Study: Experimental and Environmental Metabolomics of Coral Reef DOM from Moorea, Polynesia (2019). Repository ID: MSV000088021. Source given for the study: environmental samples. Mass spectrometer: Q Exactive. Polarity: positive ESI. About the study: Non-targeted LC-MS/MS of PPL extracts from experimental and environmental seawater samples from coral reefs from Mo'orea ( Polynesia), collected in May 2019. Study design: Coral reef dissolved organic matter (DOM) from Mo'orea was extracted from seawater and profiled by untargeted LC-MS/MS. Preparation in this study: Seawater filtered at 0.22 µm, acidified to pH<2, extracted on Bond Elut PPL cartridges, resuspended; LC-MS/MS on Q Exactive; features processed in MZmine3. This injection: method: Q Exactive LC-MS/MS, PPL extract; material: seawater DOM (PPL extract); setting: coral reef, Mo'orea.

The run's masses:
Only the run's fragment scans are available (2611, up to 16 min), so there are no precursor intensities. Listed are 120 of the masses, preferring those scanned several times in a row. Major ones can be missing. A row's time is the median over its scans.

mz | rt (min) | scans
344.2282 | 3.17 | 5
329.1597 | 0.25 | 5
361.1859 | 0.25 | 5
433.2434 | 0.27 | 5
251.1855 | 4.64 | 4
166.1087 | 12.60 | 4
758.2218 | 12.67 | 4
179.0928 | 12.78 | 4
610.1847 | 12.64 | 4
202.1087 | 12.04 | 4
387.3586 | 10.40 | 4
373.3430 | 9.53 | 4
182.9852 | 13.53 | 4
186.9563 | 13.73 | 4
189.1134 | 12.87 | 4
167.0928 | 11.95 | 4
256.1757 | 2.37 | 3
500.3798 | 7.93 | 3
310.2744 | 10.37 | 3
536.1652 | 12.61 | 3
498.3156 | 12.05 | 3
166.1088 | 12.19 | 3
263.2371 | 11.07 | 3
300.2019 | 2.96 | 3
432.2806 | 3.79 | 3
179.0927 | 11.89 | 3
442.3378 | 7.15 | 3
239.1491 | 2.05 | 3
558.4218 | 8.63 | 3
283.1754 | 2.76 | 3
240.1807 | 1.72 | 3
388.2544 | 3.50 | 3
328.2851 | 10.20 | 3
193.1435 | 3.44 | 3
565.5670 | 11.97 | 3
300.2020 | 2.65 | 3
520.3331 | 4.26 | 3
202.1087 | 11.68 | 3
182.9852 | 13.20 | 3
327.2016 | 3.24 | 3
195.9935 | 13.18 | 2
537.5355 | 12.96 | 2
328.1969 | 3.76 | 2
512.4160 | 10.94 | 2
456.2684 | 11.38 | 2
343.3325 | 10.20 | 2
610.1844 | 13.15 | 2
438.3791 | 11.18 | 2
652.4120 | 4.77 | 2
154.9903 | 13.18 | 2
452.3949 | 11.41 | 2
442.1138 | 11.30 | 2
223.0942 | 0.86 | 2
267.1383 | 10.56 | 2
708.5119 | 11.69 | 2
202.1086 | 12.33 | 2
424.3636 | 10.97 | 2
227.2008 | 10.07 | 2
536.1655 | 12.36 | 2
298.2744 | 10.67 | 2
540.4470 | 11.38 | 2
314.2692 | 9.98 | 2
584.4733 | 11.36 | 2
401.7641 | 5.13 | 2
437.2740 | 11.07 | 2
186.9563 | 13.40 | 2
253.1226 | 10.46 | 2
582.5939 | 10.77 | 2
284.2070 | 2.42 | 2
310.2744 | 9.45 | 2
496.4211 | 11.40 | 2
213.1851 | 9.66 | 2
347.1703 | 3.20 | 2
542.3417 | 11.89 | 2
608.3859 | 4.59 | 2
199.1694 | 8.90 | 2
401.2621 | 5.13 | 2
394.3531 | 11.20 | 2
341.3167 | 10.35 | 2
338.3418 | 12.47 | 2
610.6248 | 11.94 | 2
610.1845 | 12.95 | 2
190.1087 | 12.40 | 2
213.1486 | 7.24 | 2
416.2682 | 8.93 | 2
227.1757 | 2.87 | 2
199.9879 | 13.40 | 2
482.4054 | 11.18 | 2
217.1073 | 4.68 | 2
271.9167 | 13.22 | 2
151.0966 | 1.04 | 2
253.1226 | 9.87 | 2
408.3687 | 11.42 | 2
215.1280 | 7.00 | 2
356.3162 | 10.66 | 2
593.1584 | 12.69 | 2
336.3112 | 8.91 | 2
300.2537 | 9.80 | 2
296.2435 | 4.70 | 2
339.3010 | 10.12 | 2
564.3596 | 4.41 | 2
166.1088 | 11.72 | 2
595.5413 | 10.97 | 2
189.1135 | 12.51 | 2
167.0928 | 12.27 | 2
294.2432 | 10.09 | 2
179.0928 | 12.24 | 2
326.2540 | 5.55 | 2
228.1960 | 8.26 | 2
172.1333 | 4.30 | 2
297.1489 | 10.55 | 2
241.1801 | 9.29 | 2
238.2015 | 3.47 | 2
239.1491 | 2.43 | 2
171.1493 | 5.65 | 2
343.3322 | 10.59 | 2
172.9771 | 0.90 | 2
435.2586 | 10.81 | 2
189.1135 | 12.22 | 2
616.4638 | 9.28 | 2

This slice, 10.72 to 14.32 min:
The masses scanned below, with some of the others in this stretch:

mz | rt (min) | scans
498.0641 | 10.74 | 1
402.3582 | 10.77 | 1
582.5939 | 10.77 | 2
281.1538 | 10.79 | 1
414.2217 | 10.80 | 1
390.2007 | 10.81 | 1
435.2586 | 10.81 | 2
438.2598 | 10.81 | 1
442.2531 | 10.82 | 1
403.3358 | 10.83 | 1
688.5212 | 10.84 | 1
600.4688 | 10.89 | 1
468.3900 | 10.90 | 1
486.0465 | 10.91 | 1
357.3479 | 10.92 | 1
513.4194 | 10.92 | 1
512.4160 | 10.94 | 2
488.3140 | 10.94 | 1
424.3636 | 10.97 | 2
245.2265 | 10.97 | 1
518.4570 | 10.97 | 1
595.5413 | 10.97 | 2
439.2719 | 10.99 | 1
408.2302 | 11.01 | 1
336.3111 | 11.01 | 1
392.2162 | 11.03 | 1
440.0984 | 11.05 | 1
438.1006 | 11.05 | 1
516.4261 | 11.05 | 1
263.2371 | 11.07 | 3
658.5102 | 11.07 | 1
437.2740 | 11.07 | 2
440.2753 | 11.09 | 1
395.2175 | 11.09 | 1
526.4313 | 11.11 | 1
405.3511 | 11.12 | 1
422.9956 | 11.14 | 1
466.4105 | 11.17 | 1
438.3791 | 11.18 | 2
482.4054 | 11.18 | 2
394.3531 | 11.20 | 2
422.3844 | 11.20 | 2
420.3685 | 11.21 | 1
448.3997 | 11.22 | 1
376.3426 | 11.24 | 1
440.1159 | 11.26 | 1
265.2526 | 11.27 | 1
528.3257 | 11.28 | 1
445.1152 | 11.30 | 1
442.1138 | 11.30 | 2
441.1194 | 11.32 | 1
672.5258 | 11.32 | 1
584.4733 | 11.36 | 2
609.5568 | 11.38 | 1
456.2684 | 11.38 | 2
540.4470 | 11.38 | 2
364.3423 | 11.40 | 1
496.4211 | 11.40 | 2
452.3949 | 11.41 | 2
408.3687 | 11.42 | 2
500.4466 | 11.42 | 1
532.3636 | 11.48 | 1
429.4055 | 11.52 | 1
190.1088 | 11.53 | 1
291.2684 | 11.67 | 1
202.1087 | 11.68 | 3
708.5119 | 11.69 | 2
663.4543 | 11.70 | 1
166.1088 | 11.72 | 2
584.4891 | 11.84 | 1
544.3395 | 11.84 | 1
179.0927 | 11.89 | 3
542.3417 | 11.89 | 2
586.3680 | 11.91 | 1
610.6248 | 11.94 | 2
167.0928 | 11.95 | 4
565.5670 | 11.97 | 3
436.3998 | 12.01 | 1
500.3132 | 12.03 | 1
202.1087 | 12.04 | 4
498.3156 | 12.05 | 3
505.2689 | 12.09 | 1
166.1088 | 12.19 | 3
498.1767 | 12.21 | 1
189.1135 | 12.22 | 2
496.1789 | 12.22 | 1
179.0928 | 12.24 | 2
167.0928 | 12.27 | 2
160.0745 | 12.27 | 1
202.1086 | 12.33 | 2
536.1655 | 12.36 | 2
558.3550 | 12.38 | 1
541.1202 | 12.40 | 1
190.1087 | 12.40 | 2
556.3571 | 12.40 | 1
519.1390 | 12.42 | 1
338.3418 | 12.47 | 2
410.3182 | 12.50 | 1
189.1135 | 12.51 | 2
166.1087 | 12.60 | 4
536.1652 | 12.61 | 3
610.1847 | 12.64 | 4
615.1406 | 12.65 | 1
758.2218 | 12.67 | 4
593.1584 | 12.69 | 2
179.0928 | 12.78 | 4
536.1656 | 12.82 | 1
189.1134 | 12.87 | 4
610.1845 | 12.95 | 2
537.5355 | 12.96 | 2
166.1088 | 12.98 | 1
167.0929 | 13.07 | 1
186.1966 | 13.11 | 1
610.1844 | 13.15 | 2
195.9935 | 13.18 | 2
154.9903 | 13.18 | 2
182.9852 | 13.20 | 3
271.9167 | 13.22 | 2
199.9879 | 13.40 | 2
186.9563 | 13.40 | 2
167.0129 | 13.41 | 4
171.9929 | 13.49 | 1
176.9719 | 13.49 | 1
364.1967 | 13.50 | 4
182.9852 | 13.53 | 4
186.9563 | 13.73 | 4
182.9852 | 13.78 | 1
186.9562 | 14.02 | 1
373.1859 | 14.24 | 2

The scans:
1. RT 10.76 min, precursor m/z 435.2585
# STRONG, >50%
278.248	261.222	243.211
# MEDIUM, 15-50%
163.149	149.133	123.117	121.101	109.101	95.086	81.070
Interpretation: Fragments with one fitting formula: 149.133 C11H17+, 123.117 C9H15+, 121.101 C9H13+, 109.101 C8H13+, 95.086 C7H11+, 81.070 C6H9+. Formula: undetermined. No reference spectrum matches.

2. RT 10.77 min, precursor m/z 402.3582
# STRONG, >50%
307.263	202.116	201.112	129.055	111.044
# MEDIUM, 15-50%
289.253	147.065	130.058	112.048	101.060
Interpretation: Ion formula probably C23H48NO4+. (p = 0.65).
Peak assignments:
  101.060 = C5H9O2+
  111.044 = C6H7O2+
  129.055 = C6H9O3+
  147.065 = C6H11O4+
  201.112 = C10H17O4+
  289.253 = C20H33O+
  307.263 = C20H35O2+

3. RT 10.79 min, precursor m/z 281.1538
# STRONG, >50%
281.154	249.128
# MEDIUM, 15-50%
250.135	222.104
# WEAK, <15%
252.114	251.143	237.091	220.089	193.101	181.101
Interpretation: Composition C19H21O2+; not identified further. (p = 0.99).
Peak assignments:
  222.104 = C16H14O+•
  237.091 = C16H13O2+ loss of C3H8
  249.128 = C18H17O+ loss of CH4O
  250.135 = C18H18O+•
  251.143 = C18H19O+ loss of CH2O
  281.154 = precursor

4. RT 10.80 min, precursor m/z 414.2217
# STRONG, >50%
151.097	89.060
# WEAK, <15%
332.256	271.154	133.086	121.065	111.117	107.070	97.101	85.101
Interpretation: Fragments with one fitting formula: 151.097 C6H15O4+, 133.086 C6H13O3+, 89.060 C4H9O2+. Possible markers: 89.060 (polyethylene glycol unit). Formula: undetermined. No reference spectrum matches.

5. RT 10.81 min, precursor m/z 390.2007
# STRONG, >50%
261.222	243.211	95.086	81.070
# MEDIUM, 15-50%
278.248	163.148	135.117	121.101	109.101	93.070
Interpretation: Fragments with one fitting formula: 163.148 C12H19+, 135.117 C10H15+, 121.101 C9H13+, 109.101 C8H13+, 95.086 C7H11+, 93.070 C7H9+, 81.070 C6H9+. Formula: undetermined. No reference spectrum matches.

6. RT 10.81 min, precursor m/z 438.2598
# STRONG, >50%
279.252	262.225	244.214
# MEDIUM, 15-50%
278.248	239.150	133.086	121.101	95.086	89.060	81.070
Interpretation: Fragments with one fitting formula: 133.086 C6H13O3+, 121.101 C9H13+, 95.086 C7H11+, 89.060 C4H9O2+, 81.070 C6H9+. Possible markers: 133.086 (polyethylene glycol unit), 89.060 (polyethylene glycol unit). Formula: undetermined. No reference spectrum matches.

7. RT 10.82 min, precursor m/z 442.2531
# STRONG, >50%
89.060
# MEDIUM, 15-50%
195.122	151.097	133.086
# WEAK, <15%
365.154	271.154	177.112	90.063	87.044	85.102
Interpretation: Fragments with one fitting formula: 151.097 C6H15O4+, 133.086 C6H13O3+, 89.060 C4H9O2+, 87.044 C4H7O2+, 85.102 C6H13+. Possible markers: 133.086 (polyethylene glycol unit), 89.060 (polyethylene glycol unit). Formula: undetermined. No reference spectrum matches.

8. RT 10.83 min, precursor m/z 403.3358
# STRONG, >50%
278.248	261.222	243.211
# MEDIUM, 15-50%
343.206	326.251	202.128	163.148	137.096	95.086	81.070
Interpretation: Fragments with one fitting formula: 163.148 C12H19+, 137.096 C9H13O+, 95.086 C7H11+, 81.070 C6H9+. Formula: undetermined. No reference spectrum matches.

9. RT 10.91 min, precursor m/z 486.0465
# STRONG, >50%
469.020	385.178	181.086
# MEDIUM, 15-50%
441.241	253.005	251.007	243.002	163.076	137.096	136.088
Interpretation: Neutral losses: NH3 to 469.020. Fragments with one fitting formula: 137.096 C9H13O+. Formula: undetermined. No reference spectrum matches.

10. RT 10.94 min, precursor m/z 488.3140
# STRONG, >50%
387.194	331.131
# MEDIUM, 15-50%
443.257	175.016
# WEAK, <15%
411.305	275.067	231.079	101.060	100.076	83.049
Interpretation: Neutral losses: C2H7N to 443.257. Candidate ion formulas, none certain: C25H47NO6P+ 0.54. Top candidate: [M+H]+ of C25H46NO6P. If C25H47NO6P+: peaks explained: 443.257 C23H40O6P+, 387.194 C19H32O6P+, 331.131 C15H24O6P+, 275.067 C11H16O6P+, 231.079 C10H16O4P+, 175.016 C6H8O4P+, 100.076 C5H10NO+, 83.049 C5H7O+. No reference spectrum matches.

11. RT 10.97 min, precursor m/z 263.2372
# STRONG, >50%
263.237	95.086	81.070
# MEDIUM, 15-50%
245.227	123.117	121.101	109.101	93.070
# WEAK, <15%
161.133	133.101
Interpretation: Composition C18H31O+; not identified further. (p = 1.00).
Peak assignments:
  81.070 = C6H9+
  93.070 = C7H9+
  95.086 = C7H11+
  109.101 = C8H13+
  121.101 = C9H13+
  123.117 = C9H15+
  133.101 = C10H13+
  161.133 = C12H17+
  245.227 = C18H29+ loss of H2O
  263.237 = precursor

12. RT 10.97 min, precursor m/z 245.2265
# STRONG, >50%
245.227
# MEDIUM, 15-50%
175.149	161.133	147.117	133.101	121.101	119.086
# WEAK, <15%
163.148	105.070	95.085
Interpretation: Composition C18H29+; not identified further. (p = 1.00).
Peak assignments:
  95.085 = C7H11+
  105.070 = C8H9+
  119.086 = C9H11+
  121.101 = C9H13+
  133.101 = C10H13+
  147.117 = C11H15+ loss of C7H14
  161.133 = C12H17+ loss of C6H12
  163.148 = C12H19+ loss of C6H10
  175.149 = C13H19+ loss of C5H10
  245.227 = precursor

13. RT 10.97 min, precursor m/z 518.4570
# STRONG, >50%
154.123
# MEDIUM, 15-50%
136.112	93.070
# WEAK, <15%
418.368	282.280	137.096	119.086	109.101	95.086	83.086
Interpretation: Composition C33H60NO3+; not identified further. (p = 0.98).
Peak assignments:
  83.086 = C6H11+
  93.070 = C7H9+
  95.086 = C7H11+
  109.101 = C8H13+
  119.086 = C9H11+
  136.112 = C9H14N+
  137.096 = C9H13O+
  154.123 = C9H16NO+
  282.280 = C18H36NO+
  418.368 = C27H48NO2+

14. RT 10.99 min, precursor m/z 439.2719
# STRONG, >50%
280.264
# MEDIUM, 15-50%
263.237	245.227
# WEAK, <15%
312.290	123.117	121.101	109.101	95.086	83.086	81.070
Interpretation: Fragments with one fitting formula: 123.117 C9H15+, 121.101 C9H13+, 109.101 C8H13+, 95.086 C7H11+, 83.086 C6H11+, 81.070 C6H9+. Formula: undetermined. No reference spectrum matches.

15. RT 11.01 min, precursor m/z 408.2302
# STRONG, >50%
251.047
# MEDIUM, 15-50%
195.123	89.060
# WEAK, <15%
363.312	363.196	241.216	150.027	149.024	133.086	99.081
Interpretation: Ion C22H35NO4P+, likely [M+NH4]+ of C22H31O4P; structure open. (p = 0.95).
Peak assignments:
  251.047 = C12H12O4P+

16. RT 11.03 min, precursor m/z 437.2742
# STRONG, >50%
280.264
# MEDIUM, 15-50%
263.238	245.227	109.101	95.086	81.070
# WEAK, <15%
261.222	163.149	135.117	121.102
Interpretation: Fragments with one fitting formula: 163.149 C12H19+, 135.117 C10H15+, 121.102 C9H13+, 109.101 C8H13+, 95.086 C7H11+, 81.070 C6H9+. Formula: undetermined. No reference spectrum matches.

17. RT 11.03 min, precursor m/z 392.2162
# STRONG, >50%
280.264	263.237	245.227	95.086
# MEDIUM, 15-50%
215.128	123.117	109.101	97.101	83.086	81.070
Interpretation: Fragments with one fitting formula: 123.117 C9H15+, 109.101 C8H13+, 97.101 C7H13+, 95.086 C7H11+, 83.086 C6H11+, 81.070 C6H9+. Formula: undetermined. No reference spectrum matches.

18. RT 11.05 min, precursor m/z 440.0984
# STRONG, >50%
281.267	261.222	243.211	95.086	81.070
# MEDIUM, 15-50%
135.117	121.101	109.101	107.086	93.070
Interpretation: Fragments with one fitting formula: 135.117 C10H15+, 121.101 C9H13+, 109.101 C8H13+, 107.086 C8H11+, 95.086 C7H11+, 93.070 C7H9+, 81.070 C6H9+. Formula: undetermined. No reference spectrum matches.

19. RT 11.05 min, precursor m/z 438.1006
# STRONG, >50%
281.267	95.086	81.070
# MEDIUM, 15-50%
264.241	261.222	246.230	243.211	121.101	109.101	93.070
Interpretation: Fragments with one fitting formula: 121.101 C9H13+, 109.101 C8H13+, 95.086 C7H11+, 93.070 C7H9+, 81.070 C6H9+. Formula: undetermined. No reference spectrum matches.

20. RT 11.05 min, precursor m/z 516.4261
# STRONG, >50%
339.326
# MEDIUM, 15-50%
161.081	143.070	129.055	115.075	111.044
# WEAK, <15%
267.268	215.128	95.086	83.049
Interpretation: Ion C29H58NO6+, likely [M+NH4]+ of C29H54O6; structure open. (p = 1.00).
Peak assignments:
  83.049 = C5H7O+
  95.086 = C7H11+
  111.044 = C6H7O2+
  115.075 = C6H11O2+
  129.055 = C6H9O3+
  143.070 = C7H11O3+
  161.081 = C7H13O4+
  215.128 = C11H19O4+
  267.268 = C18H35O+
  339.326 = C22H43O2+

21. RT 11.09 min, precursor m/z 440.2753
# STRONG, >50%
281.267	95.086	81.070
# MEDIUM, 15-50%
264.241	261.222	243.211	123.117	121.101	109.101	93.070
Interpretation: Fragments with one fitting formula: 123.117 C9H15+, 121.101 C9H13+, 109.101 C8H13+, 95.086 C7H11+, 93.070 C7H9+, 81.070 C6H9+. Formula: undetermined. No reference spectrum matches.

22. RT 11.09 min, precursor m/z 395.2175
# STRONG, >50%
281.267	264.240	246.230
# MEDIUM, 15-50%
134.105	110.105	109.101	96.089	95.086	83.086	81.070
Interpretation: Fragments with one fitting formula: 109.101 C8H13+, 95.086 C7H11+, 83.086 C6H11+, 81.070 C6H9+. Formula: undetermined. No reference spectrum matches.

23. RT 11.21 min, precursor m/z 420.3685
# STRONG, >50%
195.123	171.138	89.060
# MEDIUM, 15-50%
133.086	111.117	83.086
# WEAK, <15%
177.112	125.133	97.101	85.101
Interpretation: Ion C23H50NO5+, likely [M+NH4]+ of C23H46O5; structure open. (p = 0.86).
Peak assignments:
  83.086 = C6H11+
  85.101 = C6H13+
  97.101 = C7H13+
  111.117 = C8H15+
  125.133 = C9H17+
  171.138 = C10H19O2+
  195.123 = C8H19O5+

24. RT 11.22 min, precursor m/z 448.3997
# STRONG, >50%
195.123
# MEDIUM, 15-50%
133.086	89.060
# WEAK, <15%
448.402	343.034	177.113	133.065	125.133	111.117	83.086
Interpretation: Ion formula probably C25H54NO5+. (p = 0.64).
Peak assignments:
  83.086 = C6H11+
  111.117 = C8H15+
  125.133 = C9H17+
  133.065 = C9H9O+
  195.123 = C8H19O5+
  448.402 = precursor

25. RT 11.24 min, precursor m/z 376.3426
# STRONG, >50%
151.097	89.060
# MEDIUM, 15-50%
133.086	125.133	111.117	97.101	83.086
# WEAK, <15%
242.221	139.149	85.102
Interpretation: Ion C21H46NO4+, likely [M+NH4]+ of C21H42O4; structure open. (p = 0.75).
Chance of each structure:
  2-[2-[2-(2-tridecoxyethoxy)ethoxy]ethoxy]ethanamine, CCCCCCCCCCCCCOCCOCCOCCOCCN as [M+H]+ 0.13
  CCCCCC=CCCCCCCCCOCCOCCOCCO as [M+NH4]+ (in silico) 0.05
  not listed 0.82
Peak assignments:
  83.086 = C6H11+
  85.102 = C6H13+
  97.101 = C7H13+
  111.117 = C8H15+
  125.133 = C9H17+
  139.149 = C10H19+
  151.097 = C6H15O4+

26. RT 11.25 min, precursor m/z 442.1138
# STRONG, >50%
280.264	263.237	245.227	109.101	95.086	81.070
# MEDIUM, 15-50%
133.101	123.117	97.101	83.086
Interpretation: Fragments with one fitting formula: 133.101 C10H13+, 123.117 C9H15+, 109.101 C8H13+, 97.101 C7H13+, 95.086 C7H11+, 83.086 C6H11+, 81.070 C6H9+. Formula: undetermined. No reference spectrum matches.

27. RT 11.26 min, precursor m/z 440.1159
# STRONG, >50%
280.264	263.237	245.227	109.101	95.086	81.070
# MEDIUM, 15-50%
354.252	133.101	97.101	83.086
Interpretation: Fragments with one fitting formula: 133.101 C10H13+, 109.101 C8H13+, 97.101 C7H13+, 95.086 C7H11+, 83.086 C6H11+, 81.070 C6H9+. Formula: undetermined. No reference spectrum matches.

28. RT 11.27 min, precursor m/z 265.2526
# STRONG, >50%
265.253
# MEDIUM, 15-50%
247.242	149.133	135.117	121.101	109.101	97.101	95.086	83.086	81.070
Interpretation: Composition C18H33O+; not identified further. (p = 1.00). Likely class: Fatty Acyls.
Peak assignments:
  81.070 = C6H9+
  83.086 = C6H11+
  95.086 = C7H11+
  97.101 = C7H13+
  109.101 = C8H13+
  121.101 = C9H13+
  135.117 = C10H15+
  149.133 = C11H17+
  247.242 = C18H31+ loss of H2O
  265.253 = precursor

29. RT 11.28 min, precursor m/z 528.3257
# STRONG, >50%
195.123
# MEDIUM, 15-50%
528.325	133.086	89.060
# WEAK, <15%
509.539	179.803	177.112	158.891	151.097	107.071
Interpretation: Fragments with one fitting formula: 133.086 C6H13O3+, 89.060 C4H9O2+. Possible markers: 133.086 (polyethylene glycol unit), 89.060 (polyethylene glycol unit). Formula: undetermined. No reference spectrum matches.

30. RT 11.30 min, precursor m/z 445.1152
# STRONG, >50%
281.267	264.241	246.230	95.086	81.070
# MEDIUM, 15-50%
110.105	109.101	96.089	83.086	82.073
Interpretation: Fragments with one fitting formula: 109.101 C8H13+, 95.086 C7H11+, 83.086 C6H11+, 81.070 C6H9+. Formula: undetermined. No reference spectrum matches.

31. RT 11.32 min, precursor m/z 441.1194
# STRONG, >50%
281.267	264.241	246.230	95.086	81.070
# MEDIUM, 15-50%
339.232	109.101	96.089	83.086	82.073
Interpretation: Fragments with one fitting formula: 109.101 C8H13+, 95.086 C7H11+, 83.086 C6H11+, 81.070 C6H9+. Formula: undetermined. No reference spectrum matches.

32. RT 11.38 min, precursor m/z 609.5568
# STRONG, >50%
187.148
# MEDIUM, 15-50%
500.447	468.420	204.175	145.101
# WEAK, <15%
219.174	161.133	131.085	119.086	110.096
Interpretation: Candidate ion formulas, none certain: C37H73N2O4+ 0.55. If C37H73N2O4+: fragments: 219.174 C15H23O+, 204.175 C14H22N+, 187.148 C14H19+, 161.133 C12H17+, 145.101 C11H13+, 131.085 C10H11+, 119.086 C9H11+, 110.096 C7H12N+. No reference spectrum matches.

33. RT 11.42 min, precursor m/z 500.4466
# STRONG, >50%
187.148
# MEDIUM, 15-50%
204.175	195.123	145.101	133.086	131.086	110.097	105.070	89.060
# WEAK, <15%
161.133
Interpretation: Ion formula probably C33H58NO2+. (p = 0.56).
Peak assignments:
  105.070 = C8H9+
  110.097 = C7H12N+
  131.086 = C10H11+
  145.101 = C11H13+
  161.133 = C12H17+
  187.148 = C14H19+
  204.175 = C14H22N+

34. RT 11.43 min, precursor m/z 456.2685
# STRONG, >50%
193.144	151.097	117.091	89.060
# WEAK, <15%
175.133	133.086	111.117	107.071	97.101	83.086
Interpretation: Fragments with one fitting formula: 151.097 C6H15O4+, 133.086 C6H13O3+, 117.091 C6H13O2+, 111.117 C8H15+, 107.071 C4H11O3+, 97.101 C7H13+, 89.060 C4H9O2+, 83.086 C6H11+. Possible markers: 89.060 (polyethylene glycol unit). Formula: undetermined. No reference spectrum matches.

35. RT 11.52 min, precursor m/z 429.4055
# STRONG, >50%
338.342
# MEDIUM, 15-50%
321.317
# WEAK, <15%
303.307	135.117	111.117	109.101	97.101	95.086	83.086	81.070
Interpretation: Ion formula probably C25H53N2O3+. (p = 0.78).
Peak assignments:
  81.070 = C6H9+
  83.086 = C6H11+
  95.086 = C7H11+
  97.101 = C7H13+
  109.101 = C8H13+
  111.117 = C8H15+
  135.117 = C10H15+
  338.342 = C22H44NO+ loss of C3H9NO2

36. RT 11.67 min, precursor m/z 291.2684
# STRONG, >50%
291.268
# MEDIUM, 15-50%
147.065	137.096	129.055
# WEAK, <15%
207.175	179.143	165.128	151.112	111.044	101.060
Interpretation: Composition C20H35O+; not identified further. (p = 1.00).
Peak assignments:
  137.096 = C9H13O+
  151.112 = C10H15O+
  165.128 = C11H17O+
  179.143 = C12H19O+
  207.175 = C14H23O+ loss of C6H12
  291.268 = precursor

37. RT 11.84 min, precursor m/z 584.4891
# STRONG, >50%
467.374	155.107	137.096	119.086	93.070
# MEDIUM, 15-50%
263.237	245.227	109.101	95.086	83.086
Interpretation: Ion C34H66NO6+, likely [M+NH4]+ of C34H62O6; structure open. (p = 0.79).
Peak assignments:
  83.086 = C6H11+
  93.070 = C7H9+
  95.086 = C7H11+
  109.101 = C8H13+
  119.086 = C9H11+
  137.096 = C9H13O+
  155.107 = C9H15O2+
  245.227 = C18H29+
  263.237 = C18H31O+
  467.374 = C28H51O5+

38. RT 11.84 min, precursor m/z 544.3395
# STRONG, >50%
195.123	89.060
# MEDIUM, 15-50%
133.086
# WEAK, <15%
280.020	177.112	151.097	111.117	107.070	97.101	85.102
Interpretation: Candidate ion formulas, none certain: C28H51NO7P+ 0.69. Top candidate: [M+H]+ of C28H50NO7P. If C28H51NO7P+: fragments: 151.097 C6H15O4+, 107.070 C4H11O3+, 85.102 C6H13+. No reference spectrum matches.

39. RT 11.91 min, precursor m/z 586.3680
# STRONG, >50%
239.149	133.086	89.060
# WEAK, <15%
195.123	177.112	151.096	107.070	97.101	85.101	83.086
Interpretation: Fragments with one fitting formula: 151.096 C6H15O4+, 133.086 C6H13O3+, 89.060 C4H9O2+. Possible markers: 133.086 (polyethylene glycol unit), 89.060 (polyethylene glycol unit). Formula: undetermined. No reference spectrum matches.

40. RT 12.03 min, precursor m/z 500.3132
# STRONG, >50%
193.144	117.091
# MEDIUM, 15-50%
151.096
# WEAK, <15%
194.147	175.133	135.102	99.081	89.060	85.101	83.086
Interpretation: Fragments with one fitting formula: 151.096 C6H15O4+, 135.102 C6H15O3+, 117.091 C6H13O2+, 89.060 C4H9O2+, 83.086 C6H11+. Candidate ion formulas, none certain: C28H42N3O5+ 0.10. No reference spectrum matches.

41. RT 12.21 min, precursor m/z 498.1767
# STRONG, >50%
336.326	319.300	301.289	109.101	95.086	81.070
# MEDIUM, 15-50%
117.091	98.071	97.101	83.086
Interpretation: Fragments with one fitting formula: 117.091 C6H13O2+, 109.101 C8H13+, 98.071 C4H8N3+, 97.101 C7H13+, 95.086 C7H11+, 83.086 C6H11+, 81.070 C6H9+. Formula: undetermined. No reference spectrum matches.

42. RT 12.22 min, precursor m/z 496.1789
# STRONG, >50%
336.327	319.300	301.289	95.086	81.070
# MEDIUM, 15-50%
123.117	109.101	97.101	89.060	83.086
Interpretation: Fragments with one fitting formula: 123.117 C9H15+, 109.101 C8H13+, 97.101 C7H13+, 95.086 C7H11+, 89.060 C4H9O2+, 83.086 C6H11+, 81.070 C6H9+. Possible markers: 89.060 (polyethylene glycol unit). Formula: undetermined. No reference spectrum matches.

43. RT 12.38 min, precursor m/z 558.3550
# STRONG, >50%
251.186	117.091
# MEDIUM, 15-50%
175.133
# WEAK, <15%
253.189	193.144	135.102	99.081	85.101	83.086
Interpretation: Fragments with one fitting formula: 117.091 C6H13O2+. Candidate ion formulas, none certain: C29H53NO7P+ 0.40; C31H48N3O6+ 0.14. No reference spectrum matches.

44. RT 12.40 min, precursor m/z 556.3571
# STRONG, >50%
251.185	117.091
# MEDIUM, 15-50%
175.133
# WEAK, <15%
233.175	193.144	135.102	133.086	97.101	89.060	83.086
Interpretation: Fragments with one fitting formula: 135.102 C6H15O3+, 133.086 C6H13O3+, 117.091 C6H13O2+, 89.060 C4H9O2+, 83.086 C6H11+. Formula: undetermined. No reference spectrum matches.

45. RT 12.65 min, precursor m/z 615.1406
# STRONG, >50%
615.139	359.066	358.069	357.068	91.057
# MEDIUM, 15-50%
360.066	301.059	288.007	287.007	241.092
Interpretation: Formula: undetermined. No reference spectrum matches.

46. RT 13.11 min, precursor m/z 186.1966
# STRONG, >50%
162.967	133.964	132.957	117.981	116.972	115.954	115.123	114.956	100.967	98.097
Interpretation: Ion formula probably C10H24N3+. This spectrum alone may not be enough to confirm it. Much of the strong signal is not assigned to this ion.

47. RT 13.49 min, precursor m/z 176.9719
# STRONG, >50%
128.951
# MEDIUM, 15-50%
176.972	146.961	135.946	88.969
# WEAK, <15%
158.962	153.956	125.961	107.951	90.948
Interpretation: Likely inorganic or metal-containing ion. (p = 0.80)

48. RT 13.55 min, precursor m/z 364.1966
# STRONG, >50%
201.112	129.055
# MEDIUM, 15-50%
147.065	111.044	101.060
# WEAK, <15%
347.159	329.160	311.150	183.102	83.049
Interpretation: [M+NH4]+ of C16H26O8; a weak lead is 6-[4-(5-carboxypentanoyloxy)butoxy]-6-oxohexanoic acid, O=C(O)CCCCC(=O)OCCCCOC(=O)CCCCC(=O)O or something close to it. (p = 0.51).
Chance of each structure for C16H26O8 [M+NH4]+:
  6-[4-(5-carboxypentanoyloxy)butoxy]-6-oxohexanoic acid, O=C(O)CCCCC(=O)OCCCCOC(=O)CCCCC(=O)O 0.37
  6-[3-(5-carboxypentanoyloxy)butoxy]-6-oxohexanoic acid, CC(CCOC(=O)CCCCC(=O)O)OC(=O)CCCCC(=O)O 0.15
  not listed 0.48
Peak assignments:
  101.060 = C5H9O2+
  111.044 = C6H7O2+
  129.055 = C6H9O3+
  147.065 = C6H11O4+
  183.102 = C10H15O3+
  201.112 = C10H17O4+
  329.160 = C16H25O7+ loss of H2O + NH3

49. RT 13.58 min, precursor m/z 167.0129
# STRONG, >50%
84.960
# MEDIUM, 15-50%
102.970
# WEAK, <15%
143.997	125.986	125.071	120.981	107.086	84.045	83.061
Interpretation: Likely inorganic or metal-containing ion. (p = 0.80)

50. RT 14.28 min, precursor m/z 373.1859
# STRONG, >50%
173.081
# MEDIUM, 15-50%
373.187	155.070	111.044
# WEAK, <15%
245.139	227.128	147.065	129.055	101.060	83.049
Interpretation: Ion C18H29O8+, likely [M+H]+ of C18H28O8; structure open. (p = 0.87).
Chance of each structure for C18H28O8 [M+H]+:
  O=C1CCCCC(=O)OCCOC(=O)CCCCC(=O)OCCCCO1 (in silico) 0.12
  O=C1CCCCC(=O)OCCCCOC(=O)CCC(=O)OCCCCO1 (in silico) 0.03
  not listed 0.85
Peak assignments:
  83.049 = C5H7O+
  101.060 = C5H9O2+
  111.044 = C6H7O2+
  129.055 = C6H9O3+
  155.070 = C8H11O3+
  173.081 = C8H13O4+
  227.128 = C12H19O4+
  245.139 = C12H21O5+
  373.187 = precursor

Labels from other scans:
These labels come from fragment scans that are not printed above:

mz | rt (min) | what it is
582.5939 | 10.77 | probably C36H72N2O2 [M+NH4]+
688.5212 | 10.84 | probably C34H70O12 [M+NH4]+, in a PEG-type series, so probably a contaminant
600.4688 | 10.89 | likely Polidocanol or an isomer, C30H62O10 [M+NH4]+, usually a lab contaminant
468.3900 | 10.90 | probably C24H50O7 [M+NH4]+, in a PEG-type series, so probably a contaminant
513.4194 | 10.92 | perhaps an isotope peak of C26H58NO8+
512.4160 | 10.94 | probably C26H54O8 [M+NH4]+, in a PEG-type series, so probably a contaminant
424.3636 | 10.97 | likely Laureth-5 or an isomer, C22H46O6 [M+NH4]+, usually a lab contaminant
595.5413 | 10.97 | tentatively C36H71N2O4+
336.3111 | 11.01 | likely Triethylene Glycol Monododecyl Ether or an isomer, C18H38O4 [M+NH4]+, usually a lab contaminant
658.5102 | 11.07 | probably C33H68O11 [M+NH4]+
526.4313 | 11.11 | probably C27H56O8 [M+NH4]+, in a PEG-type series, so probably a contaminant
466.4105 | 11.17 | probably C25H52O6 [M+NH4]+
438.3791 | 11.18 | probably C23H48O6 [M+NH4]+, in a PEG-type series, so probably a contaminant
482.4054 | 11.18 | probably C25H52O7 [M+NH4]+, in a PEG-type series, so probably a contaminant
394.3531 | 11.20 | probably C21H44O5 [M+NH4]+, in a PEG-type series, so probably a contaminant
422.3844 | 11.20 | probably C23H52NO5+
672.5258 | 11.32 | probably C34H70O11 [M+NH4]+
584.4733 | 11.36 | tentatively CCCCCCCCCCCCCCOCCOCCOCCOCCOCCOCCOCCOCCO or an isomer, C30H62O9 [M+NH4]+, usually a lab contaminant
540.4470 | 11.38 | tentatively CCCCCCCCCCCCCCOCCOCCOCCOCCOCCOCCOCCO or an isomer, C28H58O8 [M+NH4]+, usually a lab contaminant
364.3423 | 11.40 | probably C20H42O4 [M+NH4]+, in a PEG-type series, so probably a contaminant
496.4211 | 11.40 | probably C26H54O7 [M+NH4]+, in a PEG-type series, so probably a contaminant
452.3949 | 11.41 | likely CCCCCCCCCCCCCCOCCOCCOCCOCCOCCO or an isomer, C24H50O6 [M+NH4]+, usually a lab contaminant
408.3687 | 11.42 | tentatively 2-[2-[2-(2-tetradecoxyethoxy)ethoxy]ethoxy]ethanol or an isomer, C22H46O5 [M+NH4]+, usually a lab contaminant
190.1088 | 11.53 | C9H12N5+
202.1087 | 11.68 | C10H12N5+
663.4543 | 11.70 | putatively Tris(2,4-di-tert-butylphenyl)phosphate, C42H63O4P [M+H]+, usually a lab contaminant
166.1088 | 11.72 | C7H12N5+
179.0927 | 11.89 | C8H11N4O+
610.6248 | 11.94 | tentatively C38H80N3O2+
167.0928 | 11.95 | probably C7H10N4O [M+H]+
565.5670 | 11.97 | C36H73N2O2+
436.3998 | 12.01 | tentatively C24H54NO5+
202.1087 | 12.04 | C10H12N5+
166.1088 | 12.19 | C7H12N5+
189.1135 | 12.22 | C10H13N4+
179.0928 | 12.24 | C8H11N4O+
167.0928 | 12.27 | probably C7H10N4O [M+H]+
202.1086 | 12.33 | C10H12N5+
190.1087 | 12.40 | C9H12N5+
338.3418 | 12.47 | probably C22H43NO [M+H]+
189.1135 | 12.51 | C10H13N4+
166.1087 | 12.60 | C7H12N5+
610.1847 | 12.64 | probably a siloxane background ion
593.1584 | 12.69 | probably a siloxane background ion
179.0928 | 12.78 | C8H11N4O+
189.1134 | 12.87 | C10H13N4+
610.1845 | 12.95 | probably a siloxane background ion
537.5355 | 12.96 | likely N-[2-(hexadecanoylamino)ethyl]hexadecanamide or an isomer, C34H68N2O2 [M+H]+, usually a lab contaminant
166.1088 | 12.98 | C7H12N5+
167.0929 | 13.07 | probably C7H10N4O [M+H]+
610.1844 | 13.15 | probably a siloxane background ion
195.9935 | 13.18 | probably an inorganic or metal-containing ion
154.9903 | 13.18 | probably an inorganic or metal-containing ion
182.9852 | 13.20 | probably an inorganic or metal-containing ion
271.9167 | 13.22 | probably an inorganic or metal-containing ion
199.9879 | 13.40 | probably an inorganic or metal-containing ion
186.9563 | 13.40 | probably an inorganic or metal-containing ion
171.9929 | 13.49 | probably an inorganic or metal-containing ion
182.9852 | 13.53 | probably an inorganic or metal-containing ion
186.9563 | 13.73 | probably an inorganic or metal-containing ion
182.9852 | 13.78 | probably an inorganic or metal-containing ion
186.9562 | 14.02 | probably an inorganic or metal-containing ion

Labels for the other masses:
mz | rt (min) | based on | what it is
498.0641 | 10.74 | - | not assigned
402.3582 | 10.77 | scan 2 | tentatively C23H48NO4+
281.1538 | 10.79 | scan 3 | C19H21O2+
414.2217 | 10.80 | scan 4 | not assigned
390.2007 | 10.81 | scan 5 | not assigned
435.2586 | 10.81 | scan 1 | not assigned
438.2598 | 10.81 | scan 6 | not assigned
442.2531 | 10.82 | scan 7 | not assigned
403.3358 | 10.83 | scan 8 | not assigned
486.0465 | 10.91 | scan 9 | not assigned
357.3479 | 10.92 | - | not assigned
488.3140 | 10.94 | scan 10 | not assigned
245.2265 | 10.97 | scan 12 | C18H29+
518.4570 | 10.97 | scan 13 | C33H60NO3+
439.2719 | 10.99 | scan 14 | not assigned
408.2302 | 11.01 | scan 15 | probably C22H31O4P [M+NH4]+
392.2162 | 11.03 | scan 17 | not assigned
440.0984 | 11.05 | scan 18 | not assigned
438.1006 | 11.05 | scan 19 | not assigned
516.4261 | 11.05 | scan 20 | probably C29H54O6 [M+NH4]+
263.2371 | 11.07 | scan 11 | C18H31O+
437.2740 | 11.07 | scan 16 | not assigned
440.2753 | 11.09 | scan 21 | not assigned
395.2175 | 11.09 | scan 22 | not assigned
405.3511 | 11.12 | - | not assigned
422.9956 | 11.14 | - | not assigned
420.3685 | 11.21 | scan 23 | probably C23H46O5 [M+NH4]+
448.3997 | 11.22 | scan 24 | tentatively C25H54NO5+
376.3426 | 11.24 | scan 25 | probably C21H42O4 [M+NH4]+
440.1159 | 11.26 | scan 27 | not assigned
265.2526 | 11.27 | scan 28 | C18H33O+
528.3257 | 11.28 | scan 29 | not assigned
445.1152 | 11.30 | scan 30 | not assigned
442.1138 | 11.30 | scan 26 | not assigned
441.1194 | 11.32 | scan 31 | not assigned
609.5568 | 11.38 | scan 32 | not assigned
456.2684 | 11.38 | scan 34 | not assigned
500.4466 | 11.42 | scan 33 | tentatively C33H58NO2+
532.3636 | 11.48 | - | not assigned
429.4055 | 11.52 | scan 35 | tentatively C25H53N2O3+
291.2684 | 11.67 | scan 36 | C20H35O+
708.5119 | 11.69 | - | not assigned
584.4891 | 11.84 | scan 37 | probably C34H62O6 [M+NH4]+
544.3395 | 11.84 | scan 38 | not assigned
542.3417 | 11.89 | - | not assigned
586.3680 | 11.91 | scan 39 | not assigned
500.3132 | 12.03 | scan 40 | not assigned
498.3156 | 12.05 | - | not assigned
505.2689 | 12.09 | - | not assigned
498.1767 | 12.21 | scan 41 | not assigned
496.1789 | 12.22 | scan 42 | not assigned
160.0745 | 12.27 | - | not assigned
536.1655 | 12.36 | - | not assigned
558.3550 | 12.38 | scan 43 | not assigned
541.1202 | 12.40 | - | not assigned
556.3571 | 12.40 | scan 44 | not assigned
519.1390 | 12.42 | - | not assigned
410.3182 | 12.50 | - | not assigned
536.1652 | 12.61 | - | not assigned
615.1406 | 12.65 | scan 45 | not assigned
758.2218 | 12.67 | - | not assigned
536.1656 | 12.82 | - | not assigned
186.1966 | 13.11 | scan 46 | tentatively C10H24N3+ (the spectrum may be mixed)
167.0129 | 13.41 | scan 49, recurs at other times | probably an inorganic or metal-containing ion (perhaps background, or a peak's tail)
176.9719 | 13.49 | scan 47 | probably an inorganic or metal-containing ion
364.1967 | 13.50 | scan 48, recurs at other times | tentatively 6-[4-(5-carboxypentanoyloxy)butoxy]-6-oxohexanoic acid or an isomer, C16H26O8 [M+NH4]+, usually a lab contaminant (perhaps background, or a peak's tail)
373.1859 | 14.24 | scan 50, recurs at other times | probably C18H28O8 [M+H]+ (perhaps background, or a peak's tail)